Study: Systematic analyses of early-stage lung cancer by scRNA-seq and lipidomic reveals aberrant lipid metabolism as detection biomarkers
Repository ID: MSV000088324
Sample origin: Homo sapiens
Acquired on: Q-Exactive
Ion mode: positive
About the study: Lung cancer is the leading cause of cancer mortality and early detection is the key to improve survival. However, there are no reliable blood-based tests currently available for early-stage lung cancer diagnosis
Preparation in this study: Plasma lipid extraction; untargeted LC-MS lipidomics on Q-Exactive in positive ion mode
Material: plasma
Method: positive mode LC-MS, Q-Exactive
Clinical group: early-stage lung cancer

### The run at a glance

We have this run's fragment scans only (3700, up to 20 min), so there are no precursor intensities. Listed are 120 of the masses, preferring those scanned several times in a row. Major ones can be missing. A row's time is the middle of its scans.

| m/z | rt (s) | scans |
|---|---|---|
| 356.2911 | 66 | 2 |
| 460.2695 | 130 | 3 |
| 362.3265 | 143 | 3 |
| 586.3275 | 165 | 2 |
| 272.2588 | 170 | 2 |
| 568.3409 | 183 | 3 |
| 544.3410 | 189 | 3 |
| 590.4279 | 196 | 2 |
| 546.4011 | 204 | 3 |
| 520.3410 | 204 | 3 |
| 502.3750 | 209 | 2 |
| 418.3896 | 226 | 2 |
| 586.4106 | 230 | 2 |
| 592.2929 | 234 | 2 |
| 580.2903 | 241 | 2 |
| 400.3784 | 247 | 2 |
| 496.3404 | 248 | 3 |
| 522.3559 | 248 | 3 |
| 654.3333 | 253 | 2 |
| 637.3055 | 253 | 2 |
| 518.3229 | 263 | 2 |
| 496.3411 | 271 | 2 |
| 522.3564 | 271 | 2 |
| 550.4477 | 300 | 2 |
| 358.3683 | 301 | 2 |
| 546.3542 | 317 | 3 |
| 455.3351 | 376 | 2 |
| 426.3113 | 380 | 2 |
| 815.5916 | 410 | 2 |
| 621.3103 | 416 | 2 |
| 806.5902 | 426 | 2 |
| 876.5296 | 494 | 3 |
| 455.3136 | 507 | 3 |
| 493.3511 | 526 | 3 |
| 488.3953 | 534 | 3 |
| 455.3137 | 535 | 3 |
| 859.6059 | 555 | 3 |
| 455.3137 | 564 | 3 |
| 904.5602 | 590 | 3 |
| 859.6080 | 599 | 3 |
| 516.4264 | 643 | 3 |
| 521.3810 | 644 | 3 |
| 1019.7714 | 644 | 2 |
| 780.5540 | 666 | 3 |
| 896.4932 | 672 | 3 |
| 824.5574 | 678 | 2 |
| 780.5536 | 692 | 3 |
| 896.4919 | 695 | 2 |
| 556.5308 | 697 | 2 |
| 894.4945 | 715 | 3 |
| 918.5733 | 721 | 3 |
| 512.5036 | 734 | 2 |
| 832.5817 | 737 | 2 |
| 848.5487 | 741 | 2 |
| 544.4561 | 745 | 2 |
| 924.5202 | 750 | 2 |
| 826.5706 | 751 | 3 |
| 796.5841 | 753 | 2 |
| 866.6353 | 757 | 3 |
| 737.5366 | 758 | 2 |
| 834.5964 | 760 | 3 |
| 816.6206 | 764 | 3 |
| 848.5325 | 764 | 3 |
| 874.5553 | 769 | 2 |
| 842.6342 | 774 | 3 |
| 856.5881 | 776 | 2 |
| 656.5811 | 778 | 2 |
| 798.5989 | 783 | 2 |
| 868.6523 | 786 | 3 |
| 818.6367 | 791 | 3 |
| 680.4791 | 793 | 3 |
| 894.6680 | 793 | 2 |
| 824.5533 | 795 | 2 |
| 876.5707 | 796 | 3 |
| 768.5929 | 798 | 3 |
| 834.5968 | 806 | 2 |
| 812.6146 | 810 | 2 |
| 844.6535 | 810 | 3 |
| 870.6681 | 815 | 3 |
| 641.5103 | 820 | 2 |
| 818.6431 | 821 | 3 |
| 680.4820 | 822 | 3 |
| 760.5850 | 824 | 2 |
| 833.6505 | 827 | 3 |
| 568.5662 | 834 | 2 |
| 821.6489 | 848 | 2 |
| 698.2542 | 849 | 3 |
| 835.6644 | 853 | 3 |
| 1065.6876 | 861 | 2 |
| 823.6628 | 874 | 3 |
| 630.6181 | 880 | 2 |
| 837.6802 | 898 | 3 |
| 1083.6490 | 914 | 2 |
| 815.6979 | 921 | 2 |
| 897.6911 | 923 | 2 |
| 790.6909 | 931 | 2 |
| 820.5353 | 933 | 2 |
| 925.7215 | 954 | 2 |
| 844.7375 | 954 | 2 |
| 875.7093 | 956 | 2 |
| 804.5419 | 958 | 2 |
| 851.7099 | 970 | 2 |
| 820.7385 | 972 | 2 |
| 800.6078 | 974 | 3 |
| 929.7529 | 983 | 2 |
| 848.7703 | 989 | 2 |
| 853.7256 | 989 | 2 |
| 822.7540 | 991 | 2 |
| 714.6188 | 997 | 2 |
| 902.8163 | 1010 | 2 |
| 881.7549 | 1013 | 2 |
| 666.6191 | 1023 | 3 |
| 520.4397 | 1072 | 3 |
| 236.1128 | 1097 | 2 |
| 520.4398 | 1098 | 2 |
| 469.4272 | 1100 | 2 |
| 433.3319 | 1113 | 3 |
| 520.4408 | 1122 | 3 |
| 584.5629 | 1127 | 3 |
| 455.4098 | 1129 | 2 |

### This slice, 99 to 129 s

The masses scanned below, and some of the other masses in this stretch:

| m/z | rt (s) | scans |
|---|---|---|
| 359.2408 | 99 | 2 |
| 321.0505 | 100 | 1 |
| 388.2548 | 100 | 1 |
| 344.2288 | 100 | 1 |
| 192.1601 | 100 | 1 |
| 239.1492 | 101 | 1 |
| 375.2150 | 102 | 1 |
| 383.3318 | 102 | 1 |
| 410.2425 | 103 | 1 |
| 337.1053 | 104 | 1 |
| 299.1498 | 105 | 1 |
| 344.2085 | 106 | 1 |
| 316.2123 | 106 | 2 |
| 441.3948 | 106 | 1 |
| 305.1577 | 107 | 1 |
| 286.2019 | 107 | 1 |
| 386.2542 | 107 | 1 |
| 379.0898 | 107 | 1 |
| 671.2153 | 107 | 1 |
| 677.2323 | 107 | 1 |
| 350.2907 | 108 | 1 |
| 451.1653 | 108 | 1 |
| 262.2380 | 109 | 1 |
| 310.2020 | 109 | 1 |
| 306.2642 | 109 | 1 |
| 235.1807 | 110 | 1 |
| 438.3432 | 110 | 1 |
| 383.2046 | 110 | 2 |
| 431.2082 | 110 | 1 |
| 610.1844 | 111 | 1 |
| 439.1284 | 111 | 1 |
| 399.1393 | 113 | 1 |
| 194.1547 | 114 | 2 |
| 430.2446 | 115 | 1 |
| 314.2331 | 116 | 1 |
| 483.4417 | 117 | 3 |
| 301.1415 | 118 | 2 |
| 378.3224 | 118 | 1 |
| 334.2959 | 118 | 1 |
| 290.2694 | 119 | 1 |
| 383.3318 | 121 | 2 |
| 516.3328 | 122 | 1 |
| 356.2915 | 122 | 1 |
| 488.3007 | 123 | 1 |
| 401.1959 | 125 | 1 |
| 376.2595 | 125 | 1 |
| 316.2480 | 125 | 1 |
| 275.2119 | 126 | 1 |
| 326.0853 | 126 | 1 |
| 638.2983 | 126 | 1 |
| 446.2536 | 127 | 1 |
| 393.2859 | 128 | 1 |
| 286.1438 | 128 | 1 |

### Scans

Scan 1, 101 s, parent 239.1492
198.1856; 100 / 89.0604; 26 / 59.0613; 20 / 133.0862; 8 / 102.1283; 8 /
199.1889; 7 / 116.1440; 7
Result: Ion formula probably C10H23O6+. Some main peaks are unassigned, so the spectrum may be mixed.

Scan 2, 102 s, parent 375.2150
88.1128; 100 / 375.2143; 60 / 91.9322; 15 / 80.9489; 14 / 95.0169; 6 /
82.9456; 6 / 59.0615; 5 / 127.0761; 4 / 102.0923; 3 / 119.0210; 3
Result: Ion formula C22H31O5+; adduct and structure open. A better scan would help confirm this. Some main peaks are unassigned, so the spectrum may be mixed.

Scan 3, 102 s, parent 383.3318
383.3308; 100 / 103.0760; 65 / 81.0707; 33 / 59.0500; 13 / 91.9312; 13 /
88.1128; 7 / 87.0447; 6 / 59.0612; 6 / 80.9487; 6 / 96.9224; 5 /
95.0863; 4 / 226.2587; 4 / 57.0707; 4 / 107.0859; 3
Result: Ion formula probably C27H43O+. This spectrum alone may not be enough to confirm it.

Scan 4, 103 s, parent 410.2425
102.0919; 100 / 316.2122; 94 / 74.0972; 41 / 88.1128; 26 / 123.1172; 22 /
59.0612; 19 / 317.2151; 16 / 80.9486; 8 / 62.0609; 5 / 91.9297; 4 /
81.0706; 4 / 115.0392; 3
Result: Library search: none. No formula scored well. Fragments with one fitting formula: 123.1172 C9H15+, 88.1128 C5H14N+, 74.0972 C4H12N+, 59.0612 C2H7N2+.

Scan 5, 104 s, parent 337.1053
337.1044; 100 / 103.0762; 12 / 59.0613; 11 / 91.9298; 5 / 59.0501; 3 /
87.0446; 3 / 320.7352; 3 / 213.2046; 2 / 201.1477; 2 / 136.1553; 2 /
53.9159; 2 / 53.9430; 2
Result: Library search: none. No formula scored well. Fragments with one fitting formula: 103.0762 C5H11O2+, 87.0446 C4H7O2+, 59.0613 C2H7N2+, 59.0501 C3H7O+.

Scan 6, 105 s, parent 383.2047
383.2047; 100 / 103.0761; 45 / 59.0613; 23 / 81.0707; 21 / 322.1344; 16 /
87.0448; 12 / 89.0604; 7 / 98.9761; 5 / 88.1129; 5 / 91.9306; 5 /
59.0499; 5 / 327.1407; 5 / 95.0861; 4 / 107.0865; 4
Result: [M+Na]+ of C18H32O7; best candidate, uncertain: Tributyl citrate, CCCCOC(=O)CC(O)(CC(=O)OCCCC)C(=O)OCCCC. A better scan would help confirm this. Estimated probability 0.61.
Structure candidates for C18H32O7 [M+Na]+, most likely first:
- Tributyl citrate, CCCCOC(=O)CC(O)(CC(=O)OCCCC)C(=O)OCCCC, p=61%
- other, p=39%
Peak assignments:
- 383.2047 precursor
- 327.1407 C14H24NaO7+ (C4H8 lost)
- 107.0865 C8H11+
- 103.0761 C5H11O2+
- 95.0861 C7H11+
- 89.0604 C4H9O2+
- 87.0448 C4H7O2+
- 81.0707 C6H9+
- 59.0499 C3H7O+

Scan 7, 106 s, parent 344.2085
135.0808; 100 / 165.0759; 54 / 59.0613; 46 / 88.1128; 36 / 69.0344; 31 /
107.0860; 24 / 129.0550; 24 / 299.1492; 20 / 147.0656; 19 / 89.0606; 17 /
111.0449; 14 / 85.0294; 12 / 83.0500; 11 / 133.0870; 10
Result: Ion formula probably C17H30NO6+. This spectrum alone may not be enough to confirm it. Estimated probability 0.62.
Peak assignments:
- 299.1492 C15H23O6+ (C2H7N lost)
- 165.0759 C6H13O5+ (C11H17NO lost)
- 147.0656 C6H11O4+ (C11H19NO2 lost)
- 135.0808 C9H11O+
- 133.0870 C6H13O3+
- 129.0550 C6H9O3+
- 111.0449 C6H7O2+
- 107.0860 C8H11+
- 89.0606 C4H9O2+
- 88.1128 C5H14N+
- 85.0294 C4H5O2+
- 83.0500 C5H7O+
- 69.0344 C4H5O+

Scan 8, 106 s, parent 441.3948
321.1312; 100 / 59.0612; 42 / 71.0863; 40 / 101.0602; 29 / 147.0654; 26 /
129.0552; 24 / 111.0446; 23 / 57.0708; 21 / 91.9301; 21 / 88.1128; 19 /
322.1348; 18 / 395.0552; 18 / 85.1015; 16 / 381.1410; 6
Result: Likely formula C27H52O4 ([M+H]+, ion C27H53O4+). Some main peaks are unassigned, so the spectrum may be mixed.

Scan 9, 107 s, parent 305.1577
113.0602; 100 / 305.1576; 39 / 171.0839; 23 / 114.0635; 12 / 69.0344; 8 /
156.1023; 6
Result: Likely Hexaethylene glycol, OCCOCCOCCOCCOCCOCCO (C12H26O7, [M+Na]+). Estimated probability 0.78. Class: Organooxygen compounds. This ion alone may not settle the call.
Peak assignments:
- 305.1576 precursor
- 113.0602 C6H9O2+
- 69.0344 C4H5O+

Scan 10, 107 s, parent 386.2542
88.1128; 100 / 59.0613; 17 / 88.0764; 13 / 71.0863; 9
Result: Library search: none. Ranked ion formulas (unconfirmed): C21H32N5O2+, score 0.21. Fragments with one fitting formula: 88.1128 C5H14N+, 88.0764 C4H10NO+, 71.0863 C5H11+, 59.0613 C2H7N2+.

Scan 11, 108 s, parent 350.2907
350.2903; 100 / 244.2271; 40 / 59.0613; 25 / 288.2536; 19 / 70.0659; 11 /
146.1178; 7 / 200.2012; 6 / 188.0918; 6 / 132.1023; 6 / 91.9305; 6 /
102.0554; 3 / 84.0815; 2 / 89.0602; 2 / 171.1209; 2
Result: Likely formula C18H39NO5 ([M+H]+, ion C18H40NO5+). Estimated probability 0.71.
Structure candidates for C18H39NO5 [M+H]+, most likely first:
- CCCCCCCCN(CCOCCO)CCOCCOCCO (in silico), p=12%
- CCCCCCCCN(CCO)CCOCCOCCOCCO, p=6%
- other, p=82%
Peak assignments:
- 350.2903 precursor
- 288.2536 C16H34NO3+ (C2H6O2 lost)
- 244.2271 C14H30NO2+ (C4H10O3 lost)
- 200.2012 C12H26NO+ (C6H14O4 lost)
- 146.1178 C7H16NO2+
- 132.1023 C6H14NO2+
- 102.0554 C4H8NO2+
- 84.0815 C5H10N+
- 70.0659 C4H8N+

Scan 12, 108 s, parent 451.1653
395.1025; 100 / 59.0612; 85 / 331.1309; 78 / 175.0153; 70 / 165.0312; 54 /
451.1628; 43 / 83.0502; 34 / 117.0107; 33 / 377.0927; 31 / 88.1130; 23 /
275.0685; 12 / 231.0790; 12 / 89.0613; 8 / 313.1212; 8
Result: Ion formula probably C19H33O8P2+. Estimated probability 0.61.
Peak assignments:
- 451.1628 precursor
- 395.1025 C15H25O8P2+ (C4H8 lost)
- 377.0927 C15H23O7P2+ (C4H10O lost)
- 313.1212 C15H22O5P+ (C4H11O3P lost)
- 231.0790 C10H16O4P+
- 175.0153 C6H8O4P+
- 165.0312 C5H10O4P+
- 83.0502 C5H7O+

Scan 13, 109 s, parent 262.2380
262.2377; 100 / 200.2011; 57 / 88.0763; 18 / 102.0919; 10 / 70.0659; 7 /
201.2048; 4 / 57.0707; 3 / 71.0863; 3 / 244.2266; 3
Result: Likely 2-[2-(2-hydroxyethoxy)ethyl-octylamino]ethanol, CCCCCCCCN(CCO)CCOCCO (C14H31NO3, [M+H]+). Estimated probability 0.70.
Structure candidates for C14H31NO3 [M+H]+, most likely first:
- 2-[2-(2-hydroxyethoxy)ethyl-octylamino]ethanol, CCCCCCCCN(CCO)CCOCCO, p=70%
- other, p=30%
Peak assignments:
- 262.2377 precursor
- 244.2266 C14H30NO2+ (H2O lost)
- 200.2011 C12H26NO+ (*CCN(CCO)CCCCCCCC)
- 102.0919 C5H12NO+ (C9H20O2 lost)
- 88.0763 C4H10NO+ (C10H22O2 lost)
- 71.0863 C5H11+ (*CCCCC)
- 70.0659 C4H8N+
- 57.0707 C4H9+ (*CCCC)

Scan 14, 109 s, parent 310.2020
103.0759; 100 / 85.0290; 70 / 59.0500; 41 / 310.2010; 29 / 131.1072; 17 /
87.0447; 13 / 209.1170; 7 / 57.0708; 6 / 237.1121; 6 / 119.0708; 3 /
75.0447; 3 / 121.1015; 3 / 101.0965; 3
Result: Ion formula probably C17H28NO4+. Estimated probability 0.72.
Peak assignments:
- 310.2010 precursor
- 237.1121 C13H17O4+ (C4H11N lost)
- 209.1170 C12H17O3+ (C5H11NO lost)
- 131.1072 C7H15O2+ (C10H13NO2 lost)
- 103.0759 C5H11O2+
- 87.0447 C4H7O2+
- 85.0290 C4H5O2+
- 59.0500 C3H7O+
- 57.0708 C4H9+

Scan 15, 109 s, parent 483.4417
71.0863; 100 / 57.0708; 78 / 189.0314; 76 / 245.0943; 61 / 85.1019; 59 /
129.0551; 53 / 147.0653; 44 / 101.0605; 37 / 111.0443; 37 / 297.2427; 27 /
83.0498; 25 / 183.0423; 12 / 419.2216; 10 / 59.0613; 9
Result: Ion formula probably C30H59O4+. Estimated probability 0.50.
Structure candidates for C30H58O4 [M+H]+, most likely first:
- didodecyl hexanedioate, CCCCCCCCCCCCOC(=O)CCCCC(=O)OCCCCCCCCCCCC, p=5%
- bis(10-methylundecyl) hexanedioate, CC(C)CCCCCCCCCOC(=O)CCCCC(=O)OCCCCCCCCCC(C)C, p=5%
- other, p=90%
Peak assignments:
- 297.2427 C18H33O3+ (C12H26O lost)
- 147.0653 C6H11O4+
- 129.0551 C6H9O3+
- 111.0443 C6H7O2+
- 101.0605 C5H9O2+
- 85.1019 C6H13+
- 83.0498 C5H7O+
- 71.0863 C5H11+
- 57.0708 C4H9+

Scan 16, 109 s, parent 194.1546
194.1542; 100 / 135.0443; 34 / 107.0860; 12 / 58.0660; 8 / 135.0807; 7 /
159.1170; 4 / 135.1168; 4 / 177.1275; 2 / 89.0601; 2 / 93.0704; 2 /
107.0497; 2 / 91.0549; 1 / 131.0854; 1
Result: Likely formula C12H19NO ([M+H]+, ion C12H20NO+). Estimated probability 0.72.
Peak assignments:
- 194.1542 precursor
- 177.1275 C12H17O+ (NH3 lost)
- 159.1170 C12H15+ (H2O + NH3 lost)
- 135.1168 C10H15+ (C2H5NO lost)
- 135.0807 C9H11O+ (C3H9N lost)
- 107.0860 C8H11+ (C4H9NO lost)
- 107.0497 C7H7O+ (C5H13N lost)
- 93.0704 C7H9+ (C5H11NO lost)
- 91.0549 C7H7+ (C5H13NO lost)
- 58.0660 C3H8N+ (C9H12O lost)

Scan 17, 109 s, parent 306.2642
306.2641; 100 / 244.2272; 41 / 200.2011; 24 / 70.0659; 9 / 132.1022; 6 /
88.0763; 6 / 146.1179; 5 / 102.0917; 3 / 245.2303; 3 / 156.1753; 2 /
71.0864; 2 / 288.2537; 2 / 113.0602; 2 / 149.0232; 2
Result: [M+H]+ of C16H35NO4; best candidate, uncertain: 2-[2-[2-(2-hydroxyethoxy)ethyl-octylamino]ethoxy]ethanol, CCCCCCCCN(CCOCCO)CCOCCO. Estimated probability 0.59.
Structure candidates for C16H35NO4 [M+H]+, most likely first:
- 2-[2-[2-(2-hydroxyethoxy)ethyl-octylamino]ethoxy]ethanol, CCCCCCCCN(CCOCCO)CCOCCO, p=59%
- other, p=41%
Peak assignments:
- 306.2641 precursor
- 288.2537 C16H34NO3+ (H2O lost)
- 244.2272 C14H30NO2+ (C2H6O2 lost)
- 200.2011 C12H26NO+ (C4H10O3 lost)
- 156.1753 C10H22N+ (C6H14O4 lost)
- 146.1179 C7H16NO2+ (C9H20O2 lost)
- 132.1022 C6H14NO2+ (C10H22O2 lost)
- 113.0602 C6H9O2+
- 102.0917 C5H12NO+
- 88.0763 C4H10NO+
- 71.0864 C5H11+
- 70.0659 C4H8N+

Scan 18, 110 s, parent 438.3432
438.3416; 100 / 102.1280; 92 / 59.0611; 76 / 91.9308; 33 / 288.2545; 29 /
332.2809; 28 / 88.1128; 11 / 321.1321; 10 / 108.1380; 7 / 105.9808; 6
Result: Likely formula C22H47NO7 ([M+H]+, ion C22H48NO7+). Estimated probability 0.72.
Structure candidates for C22H47NO7 [M+H]+, most likely first:
- CCCCCCCCN(CCOCCOCCO)CCOCCOCCOCCO (in silico), p=19%
- other, p=81%
Peak assignments:
- 438.3416 precursor
- 332.2809 C18H38NO4+ (C4H10O3 lost)
- 288.2545 C16H34NO3+ (C6H14O4 lost)
- 102.1280 C6H16N+
- 88.1128 C5H14N+

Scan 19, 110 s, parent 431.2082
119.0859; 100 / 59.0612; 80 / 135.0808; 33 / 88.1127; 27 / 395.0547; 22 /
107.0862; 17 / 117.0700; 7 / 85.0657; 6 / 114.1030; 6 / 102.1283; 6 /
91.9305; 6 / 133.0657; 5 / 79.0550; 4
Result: Ion formula probably C24H31O7+. Estimated probability 0.59.
Peak assignments:
- 135.0808 C9H11O+
- 133.0657 C9H9O+
- 119.0859 C9H11+
- 117.0700 C9H9+
- 107.0862 C8H11+
- 85.0657 C5H9O+

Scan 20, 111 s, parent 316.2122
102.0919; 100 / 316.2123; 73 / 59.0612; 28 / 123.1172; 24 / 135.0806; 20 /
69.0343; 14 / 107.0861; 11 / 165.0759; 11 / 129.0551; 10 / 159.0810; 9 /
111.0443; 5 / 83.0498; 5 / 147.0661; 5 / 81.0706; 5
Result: Ion formula probably C16H30NO5+. A better scan would help confirm this. Estimated probability 0.78.
Peak assignments:
- 316.2123 precursor
- 165.0759 C6H13O5+ (C10H17N lost)
- 159.0810 C11H11O+
- 147.0661 C6H11O4+ (C10H19NO lost)
- 135.0806 C9H11O+
- 129.0551 C6H9O3+ (C10H21NO2 lost)
- 123.1172 C9H15+ (C7H15NO5 lost)
- 111.0443 C6H7O2+
- 107.0861 C8H11+
- 102.0919 C5H12NO+
- 83.0498 C5H7O+
- 81.0706 C6H9+
- 69.0343 C4H5O+

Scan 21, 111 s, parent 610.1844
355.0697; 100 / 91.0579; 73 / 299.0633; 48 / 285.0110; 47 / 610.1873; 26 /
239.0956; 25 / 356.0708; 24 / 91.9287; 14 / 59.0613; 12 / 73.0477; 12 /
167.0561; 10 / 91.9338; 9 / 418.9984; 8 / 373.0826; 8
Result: Reads as siloxane background ion. Estimated probability 0.95.

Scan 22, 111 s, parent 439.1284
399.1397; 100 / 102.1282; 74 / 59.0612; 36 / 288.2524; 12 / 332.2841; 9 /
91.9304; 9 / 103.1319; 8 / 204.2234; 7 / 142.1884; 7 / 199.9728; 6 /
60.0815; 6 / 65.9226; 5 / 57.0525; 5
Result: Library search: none. No formula scored well. Fragments with one fitting formula: 102.1282 C6H16N+, 60.0815 C3H10N+, 59.0612 C2H7N2+.

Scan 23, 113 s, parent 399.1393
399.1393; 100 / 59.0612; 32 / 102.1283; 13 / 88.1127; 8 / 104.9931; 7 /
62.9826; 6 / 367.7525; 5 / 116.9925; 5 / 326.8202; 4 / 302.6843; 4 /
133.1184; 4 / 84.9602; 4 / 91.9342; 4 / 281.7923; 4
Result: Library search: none. Ranked ion formulas (unconfirmed): C17H23N2O9+, score 0.12. Fragments with one fitting formula: 102.1283 C6H16N+, 88.1127 C5H14N+, 59.0612 C2H7N2+.

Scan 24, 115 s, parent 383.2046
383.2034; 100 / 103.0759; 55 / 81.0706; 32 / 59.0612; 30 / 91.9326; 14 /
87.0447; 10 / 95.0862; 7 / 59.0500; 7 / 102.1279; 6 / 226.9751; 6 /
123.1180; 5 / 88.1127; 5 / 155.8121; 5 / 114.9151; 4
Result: [M+Na]+ of C18H32O7; best candidate, uncertain: Tributyl citrate, CCCCOC(=O)CC(O)(CC(=O)OCCCC)C(=O)OCCCC. A better scan would help confirm this. Estimated probability 0.66.
Structure candidates for C18H32O7 [M+Na]+, most likely first:
- Tributyl citrate, CCCCOC(=O)CC(O)(CC(=O)OCCCC)C(=O)OCCCC, p=66%
- other, p=34%
Peak assignments:
- 383.2034 precursor
- 123.1180 C9H15+
- 103.0759 C5H11O2+
- 95.0862 C7H11+
- 87.0447 C4H7O2+
- 81.0706 C6H9+
- 59.0500 C3H7O+

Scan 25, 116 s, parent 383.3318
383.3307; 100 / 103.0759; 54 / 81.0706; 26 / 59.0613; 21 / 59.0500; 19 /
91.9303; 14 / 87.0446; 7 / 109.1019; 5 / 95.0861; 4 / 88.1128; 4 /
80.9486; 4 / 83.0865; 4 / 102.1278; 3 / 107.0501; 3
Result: Ion formula probably C27H43O+. This spectrum alone may not be enough to confirm it.

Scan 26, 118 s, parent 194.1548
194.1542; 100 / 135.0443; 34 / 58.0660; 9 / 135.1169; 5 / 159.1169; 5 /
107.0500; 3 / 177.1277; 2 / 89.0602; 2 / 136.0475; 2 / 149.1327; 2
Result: Likely formula C12H19NO ([M+H]+, ion C12H20NO+).

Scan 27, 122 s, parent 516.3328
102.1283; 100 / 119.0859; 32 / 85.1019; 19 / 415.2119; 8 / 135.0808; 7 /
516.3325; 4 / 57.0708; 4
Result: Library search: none. Ranked ion formulas (unconfirmed): C30H46NO6+, score 0.69. Assuming C30H46NO6+: assigned product ions: 415.2119 C24H31O6+, 135.0808 C9H11O+, 119.0859 C9H11+, 102.1283 C6H16N+, 85.1019 C6H13+, 57.0708 C4H9+.

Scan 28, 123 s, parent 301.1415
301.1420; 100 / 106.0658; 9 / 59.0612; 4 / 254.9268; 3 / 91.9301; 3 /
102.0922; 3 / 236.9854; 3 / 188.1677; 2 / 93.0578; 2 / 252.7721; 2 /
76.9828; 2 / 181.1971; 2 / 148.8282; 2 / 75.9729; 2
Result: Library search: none. No formula scored well. Fragments with one fitting formula: 106.0658 C7H8N+, 102.0922 C5H12NO+, 59.0612 C2H7N2+.

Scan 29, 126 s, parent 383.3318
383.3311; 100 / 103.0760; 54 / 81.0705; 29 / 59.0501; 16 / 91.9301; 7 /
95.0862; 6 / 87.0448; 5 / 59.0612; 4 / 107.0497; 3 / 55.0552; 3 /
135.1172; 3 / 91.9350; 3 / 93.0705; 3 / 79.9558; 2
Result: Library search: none. No formula scored well. Fragments with one fitting formula: 135.1172 C10H15+, 95.0862 C7H11+, 87.0448 C4H7O2+, 81.0705 C6H9+, 59.0612 C2H7N2+, 59.0501 C3H7O+, 55.0552 C4H7+.

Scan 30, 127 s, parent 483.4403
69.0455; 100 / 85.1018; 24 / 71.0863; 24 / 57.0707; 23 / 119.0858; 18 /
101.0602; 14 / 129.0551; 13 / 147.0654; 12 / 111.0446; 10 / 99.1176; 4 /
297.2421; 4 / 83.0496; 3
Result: Ion formula probably C30H59O4+. Estimated probability 0.61. Class: Fatty Acyls.
Structure candidates for C30H58O4 [M+H]+, most likely first:
- didodecyl hexanedioate, CCCCCCCCCCCCOC(=O)CCCCC(=O)OCCCCCCCCCCCC, p=6%
- bis(10-methylundecyl) hexanedioate, CC(C)CCCCCCCCCOC(=O)CCCCC(=O)OCCCCCCCCCC(C)C, p=6%
- other, p=88%
Peak assignments:
- 147.0654 C6H11O4+
- 129.0551 C6H9O3+
- 119.0858 C9H11+
- 111.0446 C6H7O2+
- 101.0602 C5H9O2+
- 99.1176 C7H15+
- 85.1018 C6H13+
- 71.0863 C5H11+
- 57.0707 C4H9+

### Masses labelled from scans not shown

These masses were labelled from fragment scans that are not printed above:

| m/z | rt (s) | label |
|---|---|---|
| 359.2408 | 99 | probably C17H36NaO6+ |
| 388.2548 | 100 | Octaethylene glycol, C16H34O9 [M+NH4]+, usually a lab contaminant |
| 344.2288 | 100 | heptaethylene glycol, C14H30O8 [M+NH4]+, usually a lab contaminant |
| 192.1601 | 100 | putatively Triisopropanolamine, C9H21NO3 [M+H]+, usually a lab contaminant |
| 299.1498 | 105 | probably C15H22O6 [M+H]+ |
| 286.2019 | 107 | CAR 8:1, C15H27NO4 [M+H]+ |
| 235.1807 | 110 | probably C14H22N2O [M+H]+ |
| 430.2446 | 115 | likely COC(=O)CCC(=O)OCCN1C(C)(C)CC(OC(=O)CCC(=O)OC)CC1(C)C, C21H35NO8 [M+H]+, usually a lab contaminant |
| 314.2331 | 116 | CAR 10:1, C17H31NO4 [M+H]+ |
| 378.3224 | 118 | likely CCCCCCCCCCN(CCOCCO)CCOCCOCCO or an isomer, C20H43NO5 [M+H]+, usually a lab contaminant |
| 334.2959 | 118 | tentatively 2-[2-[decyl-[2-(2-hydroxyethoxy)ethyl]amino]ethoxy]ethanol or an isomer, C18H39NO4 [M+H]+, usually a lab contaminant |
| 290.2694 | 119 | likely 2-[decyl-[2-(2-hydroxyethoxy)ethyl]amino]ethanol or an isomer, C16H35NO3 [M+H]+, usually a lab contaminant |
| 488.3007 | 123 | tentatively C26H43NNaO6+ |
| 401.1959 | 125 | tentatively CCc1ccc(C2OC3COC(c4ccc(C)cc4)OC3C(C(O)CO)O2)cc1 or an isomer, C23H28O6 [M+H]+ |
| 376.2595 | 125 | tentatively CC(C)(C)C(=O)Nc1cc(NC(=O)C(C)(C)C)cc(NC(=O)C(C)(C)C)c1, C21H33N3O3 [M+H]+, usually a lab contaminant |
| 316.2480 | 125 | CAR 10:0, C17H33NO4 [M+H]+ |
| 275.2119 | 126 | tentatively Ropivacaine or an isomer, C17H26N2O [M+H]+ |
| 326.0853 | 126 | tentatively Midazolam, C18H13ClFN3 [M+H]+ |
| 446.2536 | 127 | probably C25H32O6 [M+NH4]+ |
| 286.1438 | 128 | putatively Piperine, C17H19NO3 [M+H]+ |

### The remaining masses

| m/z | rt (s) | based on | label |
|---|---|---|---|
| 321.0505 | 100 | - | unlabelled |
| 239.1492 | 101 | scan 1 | tentatively C10H23O6+ (the spectrum may be mixed) |
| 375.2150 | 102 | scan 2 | probably C22H31O5+ (the spectrum may be mixed) |
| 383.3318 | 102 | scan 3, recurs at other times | tentatively C27H43O+ (perhaps background, or a peak's tail) |
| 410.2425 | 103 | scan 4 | unlabelled |
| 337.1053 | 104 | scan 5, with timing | probably [M+K]+ of the molecule that gives 299.1498 (C15H22O6) |
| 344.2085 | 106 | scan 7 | tentatively C17H30NO6+ |
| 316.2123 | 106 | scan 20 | tentatively C16H30NO5+ |
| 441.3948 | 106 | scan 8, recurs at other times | probably C27H52O4 [M+H]+ (the spectrum may be mixed) (perhaps background, or a peak's tail) |
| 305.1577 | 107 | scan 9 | likely Hexaethylene glycol, C12H26O7 [M+Na]+, usually a lab contaminant |
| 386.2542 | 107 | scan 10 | unlabelled |
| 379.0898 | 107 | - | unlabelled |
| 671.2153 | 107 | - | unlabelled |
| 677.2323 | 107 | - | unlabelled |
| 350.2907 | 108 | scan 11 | probably C18H39NO5 [M+H]+ |
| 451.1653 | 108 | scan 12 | tentatively C19H33O8P2+ |
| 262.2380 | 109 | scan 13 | likely 2-[2-(2-hydroxyethoxy)ethyl-octylamino]ethanol, C14H31NO3 [M+H]+, usually a lab contaminant |
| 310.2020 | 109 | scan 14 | tentatively C17H28NO4+ |
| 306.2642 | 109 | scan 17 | tentatively 2-[2-[2-(2-hydroxyethoxy)ethyl-octylamino]ethoxy]ethanol, C16H35NO4 [M+H]+, usually a lab contaminant |
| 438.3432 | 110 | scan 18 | probably C22H47NO7 [M+H]+ |
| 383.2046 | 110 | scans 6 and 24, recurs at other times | tentatively Tributyl citrate, C18H32O7 [M+Na]+, usually a lab contaminant (perhaps background, or a peak's tail) |
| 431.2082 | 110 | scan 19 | tentatively C24H31O7+ |
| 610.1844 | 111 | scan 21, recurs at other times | probably a siloxane background ion (perhaps background, or a peak's tail) |
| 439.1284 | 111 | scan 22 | unlabelled |
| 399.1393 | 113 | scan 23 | unlabelled |
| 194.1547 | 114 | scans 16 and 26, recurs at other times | probably C12H19NO [M+H]+ (perhaps background, or a peak's tail) |
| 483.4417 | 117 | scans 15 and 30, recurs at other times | tentatively C30H59O4+ (perhaps background, or a peak's tail) |
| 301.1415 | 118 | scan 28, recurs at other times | unlabelled (perhaps background, or a peak's tail) |
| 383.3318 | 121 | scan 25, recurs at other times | tentatively C27H43O+ (perhaps background, or a peak's tail) |
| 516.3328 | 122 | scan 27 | unlabelled |
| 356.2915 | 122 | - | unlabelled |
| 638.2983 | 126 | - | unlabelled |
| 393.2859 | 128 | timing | probably [M+NH4]+ of the molecule that gives 376.2595 (C21H33N3O3), usually a lab contaminant |

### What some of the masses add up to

- At 105 s, 2 masses probably come from one molecule, C15H22O6: 299.1498 [M+H]+ and 337.1053 [M+K]+.
- At 125 s, 2 masses probably come from one molecule, tentatively CC(C)(C)C(=O)Nc1cc(NC(=O)C(C)(C)C)cc(NC(=O)C(C)(C)C)c1 (C21H33N3O3), usually a lab contaminant: 376.2595 [M+H]+ and 393.2859 [M+NH4]+.